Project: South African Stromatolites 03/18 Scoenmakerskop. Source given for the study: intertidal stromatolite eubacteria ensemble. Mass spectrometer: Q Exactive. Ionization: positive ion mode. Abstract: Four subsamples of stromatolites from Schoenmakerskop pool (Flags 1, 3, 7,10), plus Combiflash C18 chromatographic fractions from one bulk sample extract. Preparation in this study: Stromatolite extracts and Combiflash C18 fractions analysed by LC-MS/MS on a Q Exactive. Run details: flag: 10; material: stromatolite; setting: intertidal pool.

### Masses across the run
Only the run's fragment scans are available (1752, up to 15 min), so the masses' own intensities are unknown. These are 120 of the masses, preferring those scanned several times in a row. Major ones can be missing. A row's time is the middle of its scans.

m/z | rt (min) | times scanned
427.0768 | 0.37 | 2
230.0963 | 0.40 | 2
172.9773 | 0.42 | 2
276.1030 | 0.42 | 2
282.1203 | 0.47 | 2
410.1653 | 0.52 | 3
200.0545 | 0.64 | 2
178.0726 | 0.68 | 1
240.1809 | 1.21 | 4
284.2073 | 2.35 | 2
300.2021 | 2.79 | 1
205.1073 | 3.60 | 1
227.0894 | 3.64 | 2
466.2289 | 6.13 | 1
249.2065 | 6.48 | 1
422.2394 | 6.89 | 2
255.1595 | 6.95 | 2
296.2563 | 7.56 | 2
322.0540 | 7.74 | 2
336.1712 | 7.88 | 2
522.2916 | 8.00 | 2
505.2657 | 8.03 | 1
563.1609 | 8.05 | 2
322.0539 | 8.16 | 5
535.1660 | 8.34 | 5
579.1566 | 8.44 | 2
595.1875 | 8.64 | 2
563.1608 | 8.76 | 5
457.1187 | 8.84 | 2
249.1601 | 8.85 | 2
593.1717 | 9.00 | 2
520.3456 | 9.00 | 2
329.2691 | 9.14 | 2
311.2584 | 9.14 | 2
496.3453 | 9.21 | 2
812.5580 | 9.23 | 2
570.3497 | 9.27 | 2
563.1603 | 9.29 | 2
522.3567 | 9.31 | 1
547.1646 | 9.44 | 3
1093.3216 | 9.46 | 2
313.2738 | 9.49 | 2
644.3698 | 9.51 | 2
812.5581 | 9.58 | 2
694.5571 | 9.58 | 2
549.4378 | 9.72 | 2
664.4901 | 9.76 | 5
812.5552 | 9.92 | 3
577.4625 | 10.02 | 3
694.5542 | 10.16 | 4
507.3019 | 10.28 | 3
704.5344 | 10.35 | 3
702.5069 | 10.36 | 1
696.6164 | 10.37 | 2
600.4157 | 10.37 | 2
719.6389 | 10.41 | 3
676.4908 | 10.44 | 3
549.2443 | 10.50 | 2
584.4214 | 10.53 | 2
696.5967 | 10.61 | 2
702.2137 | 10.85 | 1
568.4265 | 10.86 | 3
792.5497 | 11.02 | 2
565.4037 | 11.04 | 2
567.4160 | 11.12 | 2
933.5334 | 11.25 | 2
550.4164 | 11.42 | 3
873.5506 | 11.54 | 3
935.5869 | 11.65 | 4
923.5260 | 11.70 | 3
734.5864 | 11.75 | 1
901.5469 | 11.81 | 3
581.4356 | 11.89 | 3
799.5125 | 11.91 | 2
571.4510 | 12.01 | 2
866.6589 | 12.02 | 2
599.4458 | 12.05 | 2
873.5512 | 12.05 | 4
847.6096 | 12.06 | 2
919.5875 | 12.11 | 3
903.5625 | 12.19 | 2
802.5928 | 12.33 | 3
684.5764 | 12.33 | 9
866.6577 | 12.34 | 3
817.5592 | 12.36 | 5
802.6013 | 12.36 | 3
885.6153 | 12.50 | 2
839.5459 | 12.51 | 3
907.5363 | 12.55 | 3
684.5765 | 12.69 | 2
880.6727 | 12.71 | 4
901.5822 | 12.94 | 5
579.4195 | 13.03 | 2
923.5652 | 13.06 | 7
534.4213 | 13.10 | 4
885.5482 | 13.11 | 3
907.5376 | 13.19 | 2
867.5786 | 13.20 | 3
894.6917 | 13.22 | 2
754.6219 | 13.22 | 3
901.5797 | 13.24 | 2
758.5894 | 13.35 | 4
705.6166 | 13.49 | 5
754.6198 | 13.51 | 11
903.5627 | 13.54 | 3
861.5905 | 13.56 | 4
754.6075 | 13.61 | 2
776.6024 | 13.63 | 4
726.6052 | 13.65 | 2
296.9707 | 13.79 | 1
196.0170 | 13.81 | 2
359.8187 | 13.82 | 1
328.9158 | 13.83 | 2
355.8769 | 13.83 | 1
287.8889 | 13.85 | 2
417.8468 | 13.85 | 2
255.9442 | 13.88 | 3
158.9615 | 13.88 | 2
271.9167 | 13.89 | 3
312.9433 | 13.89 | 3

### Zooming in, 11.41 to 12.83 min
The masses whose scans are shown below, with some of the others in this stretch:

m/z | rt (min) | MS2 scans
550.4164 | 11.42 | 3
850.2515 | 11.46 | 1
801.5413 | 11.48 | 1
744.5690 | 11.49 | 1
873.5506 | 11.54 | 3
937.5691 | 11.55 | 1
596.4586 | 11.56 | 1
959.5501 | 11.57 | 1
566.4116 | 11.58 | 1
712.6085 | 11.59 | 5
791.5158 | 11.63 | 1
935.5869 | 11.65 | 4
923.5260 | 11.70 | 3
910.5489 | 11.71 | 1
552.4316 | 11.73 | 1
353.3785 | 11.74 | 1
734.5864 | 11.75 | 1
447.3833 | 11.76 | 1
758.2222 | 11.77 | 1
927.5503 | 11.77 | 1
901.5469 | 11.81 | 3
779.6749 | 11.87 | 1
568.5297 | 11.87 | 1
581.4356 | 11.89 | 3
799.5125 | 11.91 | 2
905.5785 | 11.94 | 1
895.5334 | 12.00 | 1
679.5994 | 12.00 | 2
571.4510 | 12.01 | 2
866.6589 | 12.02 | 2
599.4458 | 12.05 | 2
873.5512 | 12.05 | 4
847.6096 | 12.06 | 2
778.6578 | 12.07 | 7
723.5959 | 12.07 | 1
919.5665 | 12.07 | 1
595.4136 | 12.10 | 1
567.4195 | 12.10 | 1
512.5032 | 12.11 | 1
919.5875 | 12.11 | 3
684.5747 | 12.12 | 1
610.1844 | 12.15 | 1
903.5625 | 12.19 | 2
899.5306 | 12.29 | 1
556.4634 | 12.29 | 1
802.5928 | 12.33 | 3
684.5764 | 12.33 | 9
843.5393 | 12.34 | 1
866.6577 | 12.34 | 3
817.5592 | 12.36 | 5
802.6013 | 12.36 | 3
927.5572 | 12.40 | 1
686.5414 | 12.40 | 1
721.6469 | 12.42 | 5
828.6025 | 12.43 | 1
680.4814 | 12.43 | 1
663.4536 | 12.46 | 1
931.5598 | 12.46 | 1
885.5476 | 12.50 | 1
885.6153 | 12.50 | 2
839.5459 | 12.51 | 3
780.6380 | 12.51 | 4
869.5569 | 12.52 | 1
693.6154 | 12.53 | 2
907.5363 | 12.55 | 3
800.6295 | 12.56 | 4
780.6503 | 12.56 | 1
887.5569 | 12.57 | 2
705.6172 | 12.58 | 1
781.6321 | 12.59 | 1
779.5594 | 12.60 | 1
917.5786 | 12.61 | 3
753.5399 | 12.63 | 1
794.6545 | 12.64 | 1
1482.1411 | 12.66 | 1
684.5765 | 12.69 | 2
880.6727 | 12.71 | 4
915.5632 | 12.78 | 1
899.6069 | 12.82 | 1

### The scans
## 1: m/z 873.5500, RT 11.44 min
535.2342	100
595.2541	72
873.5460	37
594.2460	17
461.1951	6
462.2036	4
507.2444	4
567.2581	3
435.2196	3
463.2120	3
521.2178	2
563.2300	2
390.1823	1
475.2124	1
Ion C54H73N4O6+, likely [M+H]+ of C54H72N4O6; structure open. Class: Tetrapyrroles and derivatives.
Annotated peaks: 873.5460 C54H73N4O6+ (precursor); 595.2541 C34H35N4O6+; 594.2460 C34H34N4O6+•; 535.2342 C32H31N4O4+; 462.2036 C26H28N3O5+; 461.1951 C28H29O6+

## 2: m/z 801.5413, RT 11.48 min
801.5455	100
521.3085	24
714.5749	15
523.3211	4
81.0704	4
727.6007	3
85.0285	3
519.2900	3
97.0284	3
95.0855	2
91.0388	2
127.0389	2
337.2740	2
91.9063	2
Fragments with one fitting formula: 95.0855 C7H11+, 91.0388 C3H7O3+, 85.0285 C4H5O2+, 81.0704 C6H9+.

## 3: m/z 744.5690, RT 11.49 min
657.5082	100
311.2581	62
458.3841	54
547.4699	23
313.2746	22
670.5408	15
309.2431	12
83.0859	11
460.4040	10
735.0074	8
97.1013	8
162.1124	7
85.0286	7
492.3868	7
Fragments with one fitting formula: 97.1013 C7H13+, 85.0286 C4H5O2+, 83.0859 C6H11+.

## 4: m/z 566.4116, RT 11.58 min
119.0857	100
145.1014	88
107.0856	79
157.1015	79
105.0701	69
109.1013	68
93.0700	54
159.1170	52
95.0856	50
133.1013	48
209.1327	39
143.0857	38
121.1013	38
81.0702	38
Fragments with one fitting formula: 159.1170 C12H15+, 157.1015 C12H13+, 145.1014 C11H13+, 143.0857 C11H11+, 133.1013 C10H13+, 121.1013 C9H13+, 119.0857 C9H11+, 109.1013 C8H13+, 107.0856 C8H11+, 105.0701 C8H9+, 95.0856 C7H11+, 93.0700 C7H9+, 81.0702 C6H9+. Formula candidates: C38H52N3O+ 0.26.

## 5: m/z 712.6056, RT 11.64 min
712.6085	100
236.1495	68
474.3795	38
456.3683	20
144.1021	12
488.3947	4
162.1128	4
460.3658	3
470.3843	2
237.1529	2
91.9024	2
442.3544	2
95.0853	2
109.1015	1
Fragments are those of a DGTS or DGTA betaine lipid. Mass fits DGTS 32:0, C42H81NO7, as [M+H]+.
Annotated peaks: 712.6085 C42H82NO7+ (precursor); 488.3947 C27H54NO6+; 474.3795 C26H52NO6+; 460.3658 C25H50NO6+; 456.3683 C26H50NO5+; 236.1495 C10H22NO5+; 162.1128 C7H16NO3+; 144.1021 C7H14NO2+

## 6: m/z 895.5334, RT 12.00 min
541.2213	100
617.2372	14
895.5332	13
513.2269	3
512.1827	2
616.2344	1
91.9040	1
Tentative composition C54H72N4NaO6+.
Annotated peaks: 895.5332 C54H72N4NaO6+ (precursor); 541.2213 C32H30N4NaO3+

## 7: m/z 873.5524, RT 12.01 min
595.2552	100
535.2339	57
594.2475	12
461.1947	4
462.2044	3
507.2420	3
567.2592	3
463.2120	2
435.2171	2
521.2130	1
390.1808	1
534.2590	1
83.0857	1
Ion C54H73N4O6+, likely [M+H]+ of C54H72N4O6; structure open. Class: Tetrapyrroles and derivatives.
Annotated peaks: 595.2552 C34H35N4O6+; 594.2475 C34H34N4O6+•; 535.2339 C32H31N4O4+

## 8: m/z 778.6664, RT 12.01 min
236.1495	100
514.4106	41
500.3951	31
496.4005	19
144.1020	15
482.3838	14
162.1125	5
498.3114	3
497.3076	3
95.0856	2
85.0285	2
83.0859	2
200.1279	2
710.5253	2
Fragments with one fitting formula: 162.1125 C7H16NO3+, 144.1020 C7H14NO2+.

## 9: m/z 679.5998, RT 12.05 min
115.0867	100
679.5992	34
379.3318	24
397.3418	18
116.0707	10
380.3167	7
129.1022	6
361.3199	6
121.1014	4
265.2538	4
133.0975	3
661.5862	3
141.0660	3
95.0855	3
Ion C41H79N2O5+, likely [M+H]+ of C41H78N2O5; structure open.
Annotated peaks: 679.5992 C41H79N2O5+ (precursor); 397.3418 C23H45N2O3+; 380.3167 C23H42NO3+; 379.3318 C23H43N2O2+; 361.3199 C23H41N2O+; 129.1022 C6H13N2O+; 116.0707 C5H10NO2+; 115.0867 C5H11N2O+
Structure candidates for C41H78N2O5 [M+H]+, most likely first: CCCCCCCCC=CCCCCCCCC(=O)OC(CCCCCCCCCCCCCCC)CC(=O)NC(CCCN)C(=O)O (in silico), p=10%; CCCCCCCCC=CCCCCCCCC(=O)OC(CCCCCCCCC)CCCCCCCC(=O)NC(CCCN)C(=O)O, p=10%; not listed, p=80%

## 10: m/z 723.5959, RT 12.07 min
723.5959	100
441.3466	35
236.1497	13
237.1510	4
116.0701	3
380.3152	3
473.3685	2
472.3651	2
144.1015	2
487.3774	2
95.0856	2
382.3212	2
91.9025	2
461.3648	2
Fragments with one fitting formula: 116.0701 C5H10NO2+, 95.0856 C7H11+.

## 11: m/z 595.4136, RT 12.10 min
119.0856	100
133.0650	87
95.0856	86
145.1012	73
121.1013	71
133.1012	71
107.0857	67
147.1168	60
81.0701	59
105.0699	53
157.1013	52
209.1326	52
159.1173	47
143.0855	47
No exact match. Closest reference: Astaxanthin, CC(C=CC=C(C)C=CC1C(C)C(=O)C(=O)CC1(C)C)=CC=CC=C(C)C=CC=C(C)C=CC1C(C)C(=O)C(=O)CC1(C)C ([M+H]+ 597.3938), shifted by -1.9793 (+CH2 -O). So [M+H]+ of C41H54O3. The scaffold is a hypothesis.
Annotated peaks: 209.1326 C16H17+; 159.1173 C12H15+; 157.1013 C12H13+; 147.1168 C11H15+; 145.1012 C11H13+; 143.0855 C11H11+; 133.1012 C10H13+; 133.0650 C9H9O+; 121.1013 C9H13+; 119.0856 C9H11+; 107.0857 C8H11+; 105.0699 C8H9+; 95.0856 C7H11+; 81.0701 C6H9+

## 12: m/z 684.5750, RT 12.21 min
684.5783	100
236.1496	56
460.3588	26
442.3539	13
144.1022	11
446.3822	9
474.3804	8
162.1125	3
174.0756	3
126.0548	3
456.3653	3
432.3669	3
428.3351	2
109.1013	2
DGTS or DGTA betaine lipid; DGTS 30:0; C40H77NO7; [M+H]+.
Annotated peaks: 684.5783 C40H78NO7+ (precursor); 474.3804 C26H52NO6+; 442.3539 C25H48NO5+; 432.3669 C24H50NO5+; 236.1496 C10H22NO5+; 174.0756 C7H12NO4+; 162.1125 C7H16NO3+; 144.1022 C7H14NO2+; 126.0548 C6H8NO2+

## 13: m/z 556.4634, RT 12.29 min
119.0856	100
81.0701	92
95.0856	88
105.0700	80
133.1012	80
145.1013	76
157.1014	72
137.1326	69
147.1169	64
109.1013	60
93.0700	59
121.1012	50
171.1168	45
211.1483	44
Fragments with one fitting formula: 171.1168 C13H15+, 157.1014 C12H13+, 147.1169 C11H15+, 145.1013 C11H13+, 137.1326 C10H17+, 133.1012 C10H13+, 121.1012 C9H13+, 119.0856 C9H11+, 109.1013 C8H13+, 105.0700 C8H9+, 95.0856 C7H11+, 93.0700 C7H9+, 81.0701 C6H9+. Formula candidates: C38H58N3+ 0.13.

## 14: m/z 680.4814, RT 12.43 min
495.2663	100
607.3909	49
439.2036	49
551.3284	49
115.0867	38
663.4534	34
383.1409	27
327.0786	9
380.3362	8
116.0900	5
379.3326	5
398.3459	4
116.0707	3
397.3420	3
[M+NH4]+ of C42H63O4P, probably Tris(2,4-di-tert-butylphenyl)phosphate, CC(C)(C)c1ccc(OP(=O)(Oc2ccc(C(C)(C)C)cc2C(C)(C)C)Oc2ccc(C(C)(C)C)cc2C(C)(C)C)c(C(C)(C)C)c1. Class: Organic phosphoric acids and derivatives.
Annotated peaks: 663.4534 C42H64O4P+ (loss of NH3); 607.3909 C38H56O4P+ (loss of C4H11N); 551.3284 C34H48O4P+; 495.2663 C30H40O4P+; 439.2036 C26H32O4P+; 383.1409 C22H24O4P+; 379.3326 C21H48O3P+; 327.0786 C18H16O4P+
Structure candidates for C42H63O4P [M+NH4]+, most likely first: Tris(2,4-di-tert-butylphenyl)phosphate, CC(C)(C)c1ccc(OP(=O)(Oc2ccc(C(C)(C)C)cc2C(C)(C)C)Oc2ccc(C(C)(C)C)cc2C(C)(C)C)c(C(C)(C)C)c1, p=82%; not listed, p=18%

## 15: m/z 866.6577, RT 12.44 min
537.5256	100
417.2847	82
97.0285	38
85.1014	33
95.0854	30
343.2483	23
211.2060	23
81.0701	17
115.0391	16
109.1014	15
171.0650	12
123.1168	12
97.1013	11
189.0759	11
Ion C46H92NO13+, likely [M+NH4]+ of C46H88O13; structure open. Class: Glycerolipids.
Annotated peaks: 537.5256 C35H69O3+; 417.2847 C22H41O7+; 343.2483 C19H35O5+; 211.2060 C14H27O+; 189.0759 C8H13O5+; 171.0650 C8H11O4+; 123.1168 C9H15+; 115.0391 C5H7O3+; 109.1014 C8H13+; 97.1013 C7H13+; 97.0285 C5H5O2+; 95.0854 C7H11+; 85.1014 C6H13+; 81.0701 C6H9+

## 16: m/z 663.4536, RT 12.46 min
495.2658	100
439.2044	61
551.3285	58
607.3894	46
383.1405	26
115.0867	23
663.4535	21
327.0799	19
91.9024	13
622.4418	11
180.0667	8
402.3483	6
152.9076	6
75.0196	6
Appears at about the same time as scan 14, and the two masses fit one molecule, C42H63O4P, as [M+NH4]+ there and [M+H]+ here. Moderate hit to Tris(2,4-di-tert-butylphenyl)phosphate, CC(C)(C)c1ccc(OP(=O)(Oc2ccc(C(C)(C)C)cc2C(C)(C)C)Oc2ccc(C(C)(C)C)cc2C(C)(C)C)c(C(C)(C)C)c1; C42H63O4P as [M+H]+. The formula is firmer than the structure.
Annotated peaks: 663.4535 C42H64O4P+ (precursor); 607.3894 C38H56O4P+ (loss of C4H8); 551.3285 C34H48O4P+; 495.2658 C30H40O4P+; 439.2044 C26H32O4P+; 383.1405 C22H24O4P+

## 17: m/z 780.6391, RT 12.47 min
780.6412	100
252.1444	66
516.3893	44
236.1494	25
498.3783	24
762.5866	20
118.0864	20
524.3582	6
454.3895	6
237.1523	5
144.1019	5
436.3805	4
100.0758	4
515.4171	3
Fragments with one fitting formula: 118.0864 C5H12NO2+, 100.0758 C5H10NO+.

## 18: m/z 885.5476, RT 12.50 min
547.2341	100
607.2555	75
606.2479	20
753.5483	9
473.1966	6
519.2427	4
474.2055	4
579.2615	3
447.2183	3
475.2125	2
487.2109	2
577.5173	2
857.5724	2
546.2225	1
Ion C55H73N4O6+, likely [M+H]+ of C55H72N4O6; structure open. Class: Tetrapyrroles and derivatives.
Annotated peaks: 607.2555 C35H35N4O6+; 606.2479 C35H34N4O6+•; 547.2341 C33H31N4O4+
Structure candidates for C55H72N4O6 [M+H]+, most likely first: Pheophytin-b, C=Cc1c(C)c2cc3nc(c4c5[nH]c(cc6nc(cc1[nH]2)C(C=O)=C6CC)c(C)c5C(=O)C4C(=O)OC)C(CCC(=O)OCC=C(C)CCCC(C)CCCC(C)CCCC(C)C)C3C, p=57%; not listed, p=43%

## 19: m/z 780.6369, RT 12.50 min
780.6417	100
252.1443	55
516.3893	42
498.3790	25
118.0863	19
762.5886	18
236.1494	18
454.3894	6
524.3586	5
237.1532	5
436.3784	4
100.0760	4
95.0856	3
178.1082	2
Fragments with one fitting formula: 118.0863 C5H12NO2+, 100.0760 C5H10NO+, 95.0856 C7H11+.

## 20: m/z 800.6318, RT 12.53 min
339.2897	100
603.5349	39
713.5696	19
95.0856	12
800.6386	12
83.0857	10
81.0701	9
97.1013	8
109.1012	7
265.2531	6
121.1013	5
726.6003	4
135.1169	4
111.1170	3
Fragments with one fitting formula: 109.1012 C8H13+, 97.1013 C7H13+, 95.0856 C7H11+, 83.0857 C6H11+, 81.0701 C6H9+.

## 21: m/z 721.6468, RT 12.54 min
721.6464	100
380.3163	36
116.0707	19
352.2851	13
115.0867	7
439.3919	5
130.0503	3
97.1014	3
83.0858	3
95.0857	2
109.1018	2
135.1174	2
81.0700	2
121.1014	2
Fragments with one fitting formula: 135.1174 C10H15+, 130.0503 C5H8NO3+, 116.0707 C5H10NO2+, 115.0867 C5H11N2O+, 109.1018 C8H13+, 97.1014 C7H13+, 95.0857 C7H11+, 83.0858 C6H11+, 81.0700 C6H9+. Formula candidates: C44H85N2O5+ 0.38.

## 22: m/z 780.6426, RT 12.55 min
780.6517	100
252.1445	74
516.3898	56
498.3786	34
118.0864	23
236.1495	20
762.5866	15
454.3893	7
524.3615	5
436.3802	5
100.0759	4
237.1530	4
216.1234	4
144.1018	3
Fragments with one fitting formula: 118.0864 C5H12NO2+, 100.0759 C5H10NO+.

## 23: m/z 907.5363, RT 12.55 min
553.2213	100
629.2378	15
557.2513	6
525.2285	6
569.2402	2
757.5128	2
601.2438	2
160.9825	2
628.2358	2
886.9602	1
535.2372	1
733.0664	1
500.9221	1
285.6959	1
Tentative composition C55H72N4NaO6+.
Annotated peaks: 557.2513 C33H34N4NaO3+

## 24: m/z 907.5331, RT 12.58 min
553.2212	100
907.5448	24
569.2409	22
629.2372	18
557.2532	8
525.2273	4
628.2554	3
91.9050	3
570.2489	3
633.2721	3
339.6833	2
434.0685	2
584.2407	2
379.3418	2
Tentative composition C55H72N4NaO6+.
Annotated peaks: 907.5448 C55H72N4NaO6+ (precursor); 553.2212 C33H30N4NaO3+

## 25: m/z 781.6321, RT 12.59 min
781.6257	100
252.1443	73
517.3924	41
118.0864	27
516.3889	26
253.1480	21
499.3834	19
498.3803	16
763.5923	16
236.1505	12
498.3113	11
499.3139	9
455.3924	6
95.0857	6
Fragments with one fitting formula: 118.0864 C5H12NO2+, 95.0857 C7H11+.

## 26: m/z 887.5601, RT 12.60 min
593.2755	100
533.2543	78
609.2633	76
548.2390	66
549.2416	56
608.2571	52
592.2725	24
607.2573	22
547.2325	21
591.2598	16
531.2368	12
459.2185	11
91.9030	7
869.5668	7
Tentative composition C55H73N4O6+. The selected precursor is its M+2 isotope peak.

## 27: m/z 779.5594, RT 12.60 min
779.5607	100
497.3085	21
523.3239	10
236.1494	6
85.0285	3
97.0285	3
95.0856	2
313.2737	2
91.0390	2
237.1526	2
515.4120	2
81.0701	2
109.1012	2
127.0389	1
Fragments with one fitting formula: 109.1012 C8H13+, 97.0285 C5H5O2+, 95.0856 C7H11+, 91.0390 C3H7O3+, 85.0285 C4H5O2+, 81.0701 C6H9+.

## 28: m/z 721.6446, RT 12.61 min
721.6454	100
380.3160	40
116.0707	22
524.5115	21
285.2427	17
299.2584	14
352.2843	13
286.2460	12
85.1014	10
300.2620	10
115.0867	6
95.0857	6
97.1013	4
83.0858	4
Fragments with one fitting formula: 116.0707 C5H10NO2+, 115.0867 C5H11N2O+, 97.1013 C7H13+, 95.0857 C7H11+, 85.1014 C6H13+, 83.0858 C6H11+.

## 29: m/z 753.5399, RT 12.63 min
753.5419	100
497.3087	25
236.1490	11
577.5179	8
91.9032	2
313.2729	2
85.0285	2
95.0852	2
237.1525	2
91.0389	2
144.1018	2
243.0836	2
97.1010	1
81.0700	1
Fragments with one fitting formula: 97.1010 C7H13+, 95.0852 C7H11+, 91.0389 C3H7O3+, 85.0285 C4H5O2+, 81.0700 C6H9+. Formula candidates: C38H78N2O10P+ 0.33.

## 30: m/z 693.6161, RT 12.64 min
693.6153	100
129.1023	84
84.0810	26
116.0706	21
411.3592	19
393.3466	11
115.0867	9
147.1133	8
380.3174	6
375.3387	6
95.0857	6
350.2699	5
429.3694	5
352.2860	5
Ion C42H81N2O5+, likely [M+H]+ of C42H80N2O5; structure open.
Annotated peaks: 693.6153 C42H81N2O5+ (precursor); 429.3694 C24H49N2O4+; 411.3592 C24H47N2O3+; 393.3466 C24H45N2O2+; 380.3174 C23H42NO3+; 375.3387 C24H43N2O+; 352.2860 C21H38NO3+; 350.2699 C21H36NO3+; 147.1133 C6H15N2O2+; 129.1023 C6H13N2O+; 116.0706 C5H10NO2+; 115.0867 C5H11N2O+; 95.0857 C7H11+; 84.0810 C5H10N+
Structure candidates for C42H80N2O5 [M+H]+, most likely first: CCCCCCCCC=CCCCCCCCC(=O)OC(CCCCCCCCCC)CCCCCCCC(=O)NC(CCCN)C(=O)O, p=14%; CCCCCCCCC=CCCCCCCCC(=O)OC(CCCCCCCCCCCCCCCC)CC(=O)NC(CCCN)C(=O)O (in silico), p=7%; CCCCCCCCCCCCCCCC(CC(=O)NC(CCCN)C(=O)O)OC(=O)CCCCCCCCCC1CC1CCCCCC, p=5%; not listed, p=74%

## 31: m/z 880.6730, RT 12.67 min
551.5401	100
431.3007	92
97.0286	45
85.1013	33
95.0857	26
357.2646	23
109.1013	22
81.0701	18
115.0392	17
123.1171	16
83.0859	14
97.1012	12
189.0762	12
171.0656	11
Fragments with one fitting formula: 123.1171 C9H15+, 115.0392 C5H7O3+, 109.1013 C8H13+, 97.1012 C7H13+, 97.0286 C5H5O2+, 95.0857 C7H11+, 85.1013 C6H13+, 83.0859 C6H11+, 81.0701 C6H9+.

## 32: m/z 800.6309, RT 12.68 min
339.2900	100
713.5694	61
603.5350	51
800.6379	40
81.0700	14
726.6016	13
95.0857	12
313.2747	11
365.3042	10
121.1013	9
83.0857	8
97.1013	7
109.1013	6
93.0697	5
Fragments with one fitting formula: 121.1013 C9H13+, 109.1013 C8H13+, 97.1013 C7H13+, 95.0857 C7H11+, 83.0857 C6H11+, 81.0700 C6H9+.

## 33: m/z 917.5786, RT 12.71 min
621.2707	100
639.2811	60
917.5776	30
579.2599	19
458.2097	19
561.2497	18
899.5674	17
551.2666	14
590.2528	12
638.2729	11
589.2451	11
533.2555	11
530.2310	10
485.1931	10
Tentative composition C56H77N4O7+.
Annotated peaks: 917.5776 C56H77N4O7+ (precursor); 899.5674 C56H75N4O6+ (loss of H2O); 639.2811 C36H39N4O7+; 638.2729 C36H38N4O7+•; 621.2707 C36H37N4O6+; 590.2528 C37H36NO6+; 589.2451 C35H33N4O5+; 579.2599 C34H35N4O5+; 561.2497 C34H33N4O4+; 551.2666 C33H35N4O4+

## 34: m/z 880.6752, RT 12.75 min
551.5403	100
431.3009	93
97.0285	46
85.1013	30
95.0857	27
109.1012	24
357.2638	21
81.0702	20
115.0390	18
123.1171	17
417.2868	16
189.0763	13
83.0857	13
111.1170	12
Fragments with one fitting formula: 123.1171 C9H15+, 115.0390 C5H7O3+, 111.1170 C8H15+, 109.1012 C8H13+, 97.0285 C5H5O2+, 95.0857 C7H11+, 85.1013 C6H13+, 83.0857 C6H11+, 81.0702 C6H9+.

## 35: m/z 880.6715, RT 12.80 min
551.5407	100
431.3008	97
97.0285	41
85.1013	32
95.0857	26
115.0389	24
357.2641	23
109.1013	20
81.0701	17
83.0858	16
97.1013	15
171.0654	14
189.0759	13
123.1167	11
Fragments with one fitting formula: 123.1167 C9H15+, 115.0389 C5H7O3+, 109.1013 C8H13+, 97.1013 C7H13+, 97.0285 C5H5O2+, 95.0857 C7H11+, 85.1013 C6H13+, 83.0858 C6H11+, 81.0701 C6H9+.

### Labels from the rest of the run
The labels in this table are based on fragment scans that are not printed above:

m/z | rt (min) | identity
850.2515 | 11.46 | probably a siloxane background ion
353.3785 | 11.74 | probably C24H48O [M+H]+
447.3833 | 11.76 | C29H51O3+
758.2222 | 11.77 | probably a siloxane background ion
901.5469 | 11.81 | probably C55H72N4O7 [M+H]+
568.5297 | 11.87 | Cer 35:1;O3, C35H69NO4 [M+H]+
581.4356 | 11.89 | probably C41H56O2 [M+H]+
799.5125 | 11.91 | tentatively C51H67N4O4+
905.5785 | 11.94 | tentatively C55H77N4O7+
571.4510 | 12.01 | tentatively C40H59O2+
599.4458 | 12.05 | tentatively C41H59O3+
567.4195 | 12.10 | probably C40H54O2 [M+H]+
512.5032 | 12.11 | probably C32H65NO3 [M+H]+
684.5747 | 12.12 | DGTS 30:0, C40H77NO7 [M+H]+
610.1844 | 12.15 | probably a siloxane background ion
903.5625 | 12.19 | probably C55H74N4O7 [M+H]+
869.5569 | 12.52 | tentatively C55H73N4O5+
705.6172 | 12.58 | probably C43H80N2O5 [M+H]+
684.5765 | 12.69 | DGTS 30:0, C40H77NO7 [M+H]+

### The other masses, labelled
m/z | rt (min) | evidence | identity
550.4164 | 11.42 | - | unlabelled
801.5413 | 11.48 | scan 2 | unlabelled
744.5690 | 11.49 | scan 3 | unlabelled
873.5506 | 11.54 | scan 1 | probably C54H72N4O6 [M+H]+
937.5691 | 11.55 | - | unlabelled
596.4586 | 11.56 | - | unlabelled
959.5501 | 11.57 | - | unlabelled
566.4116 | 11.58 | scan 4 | unlabelled
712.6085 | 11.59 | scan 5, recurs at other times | DGTS 32:0, C42H81NO7 [M+H]+ (perhaps background, or a peak's tail)
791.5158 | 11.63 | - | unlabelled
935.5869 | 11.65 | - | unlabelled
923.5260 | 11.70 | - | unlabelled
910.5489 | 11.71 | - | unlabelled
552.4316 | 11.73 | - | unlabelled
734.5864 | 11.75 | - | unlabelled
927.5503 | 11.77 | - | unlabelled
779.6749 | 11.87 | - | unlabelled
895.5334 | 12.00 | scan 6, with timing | probably [M+Na]+ of the molecule that gives 873.5512 (C54H72N4O6)
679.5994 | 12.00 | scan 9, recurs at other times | probably C41H78N2O5 [M+H]+ (perhaps background, or a peak's tail)
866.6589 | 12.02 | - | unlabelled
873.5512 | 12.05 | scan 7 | probably C54H72N4O6 [M+H]+
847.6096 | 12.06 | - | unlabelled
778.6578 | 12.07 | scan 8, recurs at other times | unlabelled (perhaps background, or a peak's tail)
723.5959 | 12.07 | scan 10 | unlabelled
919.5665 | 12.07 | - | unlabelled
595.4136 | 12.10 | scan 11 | probably C41H54O3 [M+H]+
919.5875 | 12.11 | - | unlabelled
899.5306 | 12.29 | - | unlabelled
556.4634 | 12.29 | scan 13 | unlabelled
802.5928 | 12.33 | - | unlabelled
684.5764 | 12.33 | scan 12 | DGTS 30:0, C40H77NO7 [M+H]+
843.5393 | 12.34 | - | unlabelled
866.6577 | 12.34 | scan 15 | probably C46H88O13 [M+NH4]+
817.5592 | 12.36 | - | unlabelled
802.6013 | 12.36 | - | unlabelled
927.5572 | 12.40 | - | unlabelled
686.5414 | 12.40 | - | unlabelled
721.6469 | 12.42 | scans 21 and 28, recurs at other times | unlabelled (perhaps background, or a peak's tail)
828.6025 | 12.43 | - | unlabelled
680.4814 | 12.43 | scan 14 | likely Tris(2,4-di-tert-butylphenyl)phosphate, C42H63O4P [M+NH4]+, usually a lab contaminant
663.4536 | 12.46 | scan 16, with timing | probably [M+H]+ of the molecule that gives 680.4814 (likely Tris(2,4-di-tert-butylphenyl)phosphate), usually a lab contaminant
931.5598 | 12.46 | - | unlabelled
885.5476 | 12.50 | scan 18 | probably C55H72N4O6 [M+H]+
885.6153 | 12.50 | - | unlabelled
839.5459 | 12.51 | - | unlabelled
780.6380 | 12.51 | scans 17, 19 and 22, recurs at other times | unlabelled (perhaps background, or a peak's tail)
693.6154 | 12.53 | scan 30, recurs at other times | probably C42H80N2O5 [M+H]+ (perhaps background, or a peak's tail)
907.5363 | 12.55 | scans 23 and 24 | tentatively C55H72N4NaO6+
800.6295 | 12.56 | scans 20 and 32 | unlabelled
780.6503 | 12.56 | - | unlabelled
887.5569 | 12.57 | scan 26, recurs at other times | perhaps an isotope peak of C55H73N4O6+ (perhaps background, or a peak's tail)
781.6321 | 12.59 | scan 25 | unlabelled
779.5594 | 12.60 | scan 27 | unlabelled
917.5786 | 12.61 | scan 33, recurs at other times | tentatively C56H77N4O7+ (perhaps background, or a peak's tail)
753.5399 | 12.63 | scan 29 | unlabelled
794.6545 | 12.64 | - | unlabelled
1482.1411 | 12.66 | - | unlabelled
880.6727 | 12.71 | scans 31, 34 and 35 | unlabelled
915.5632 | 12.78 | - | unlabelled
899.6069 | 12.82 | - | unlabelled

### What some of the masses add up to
- At 12.05 min, 2 masses probably come from one molecule, C54H72N4O6: 873.5512 [M+H]+ and 895.5334 [M+Na]+.
- At 12.43 min, 2 masses probably come from one molecule, likely Tris(2,4-di-tert-butylphenyl)phosphate (C42H63O4P), usually a lab contaminant: 680.4814 [M+NH4]+ and 663.4536 [M+H]+.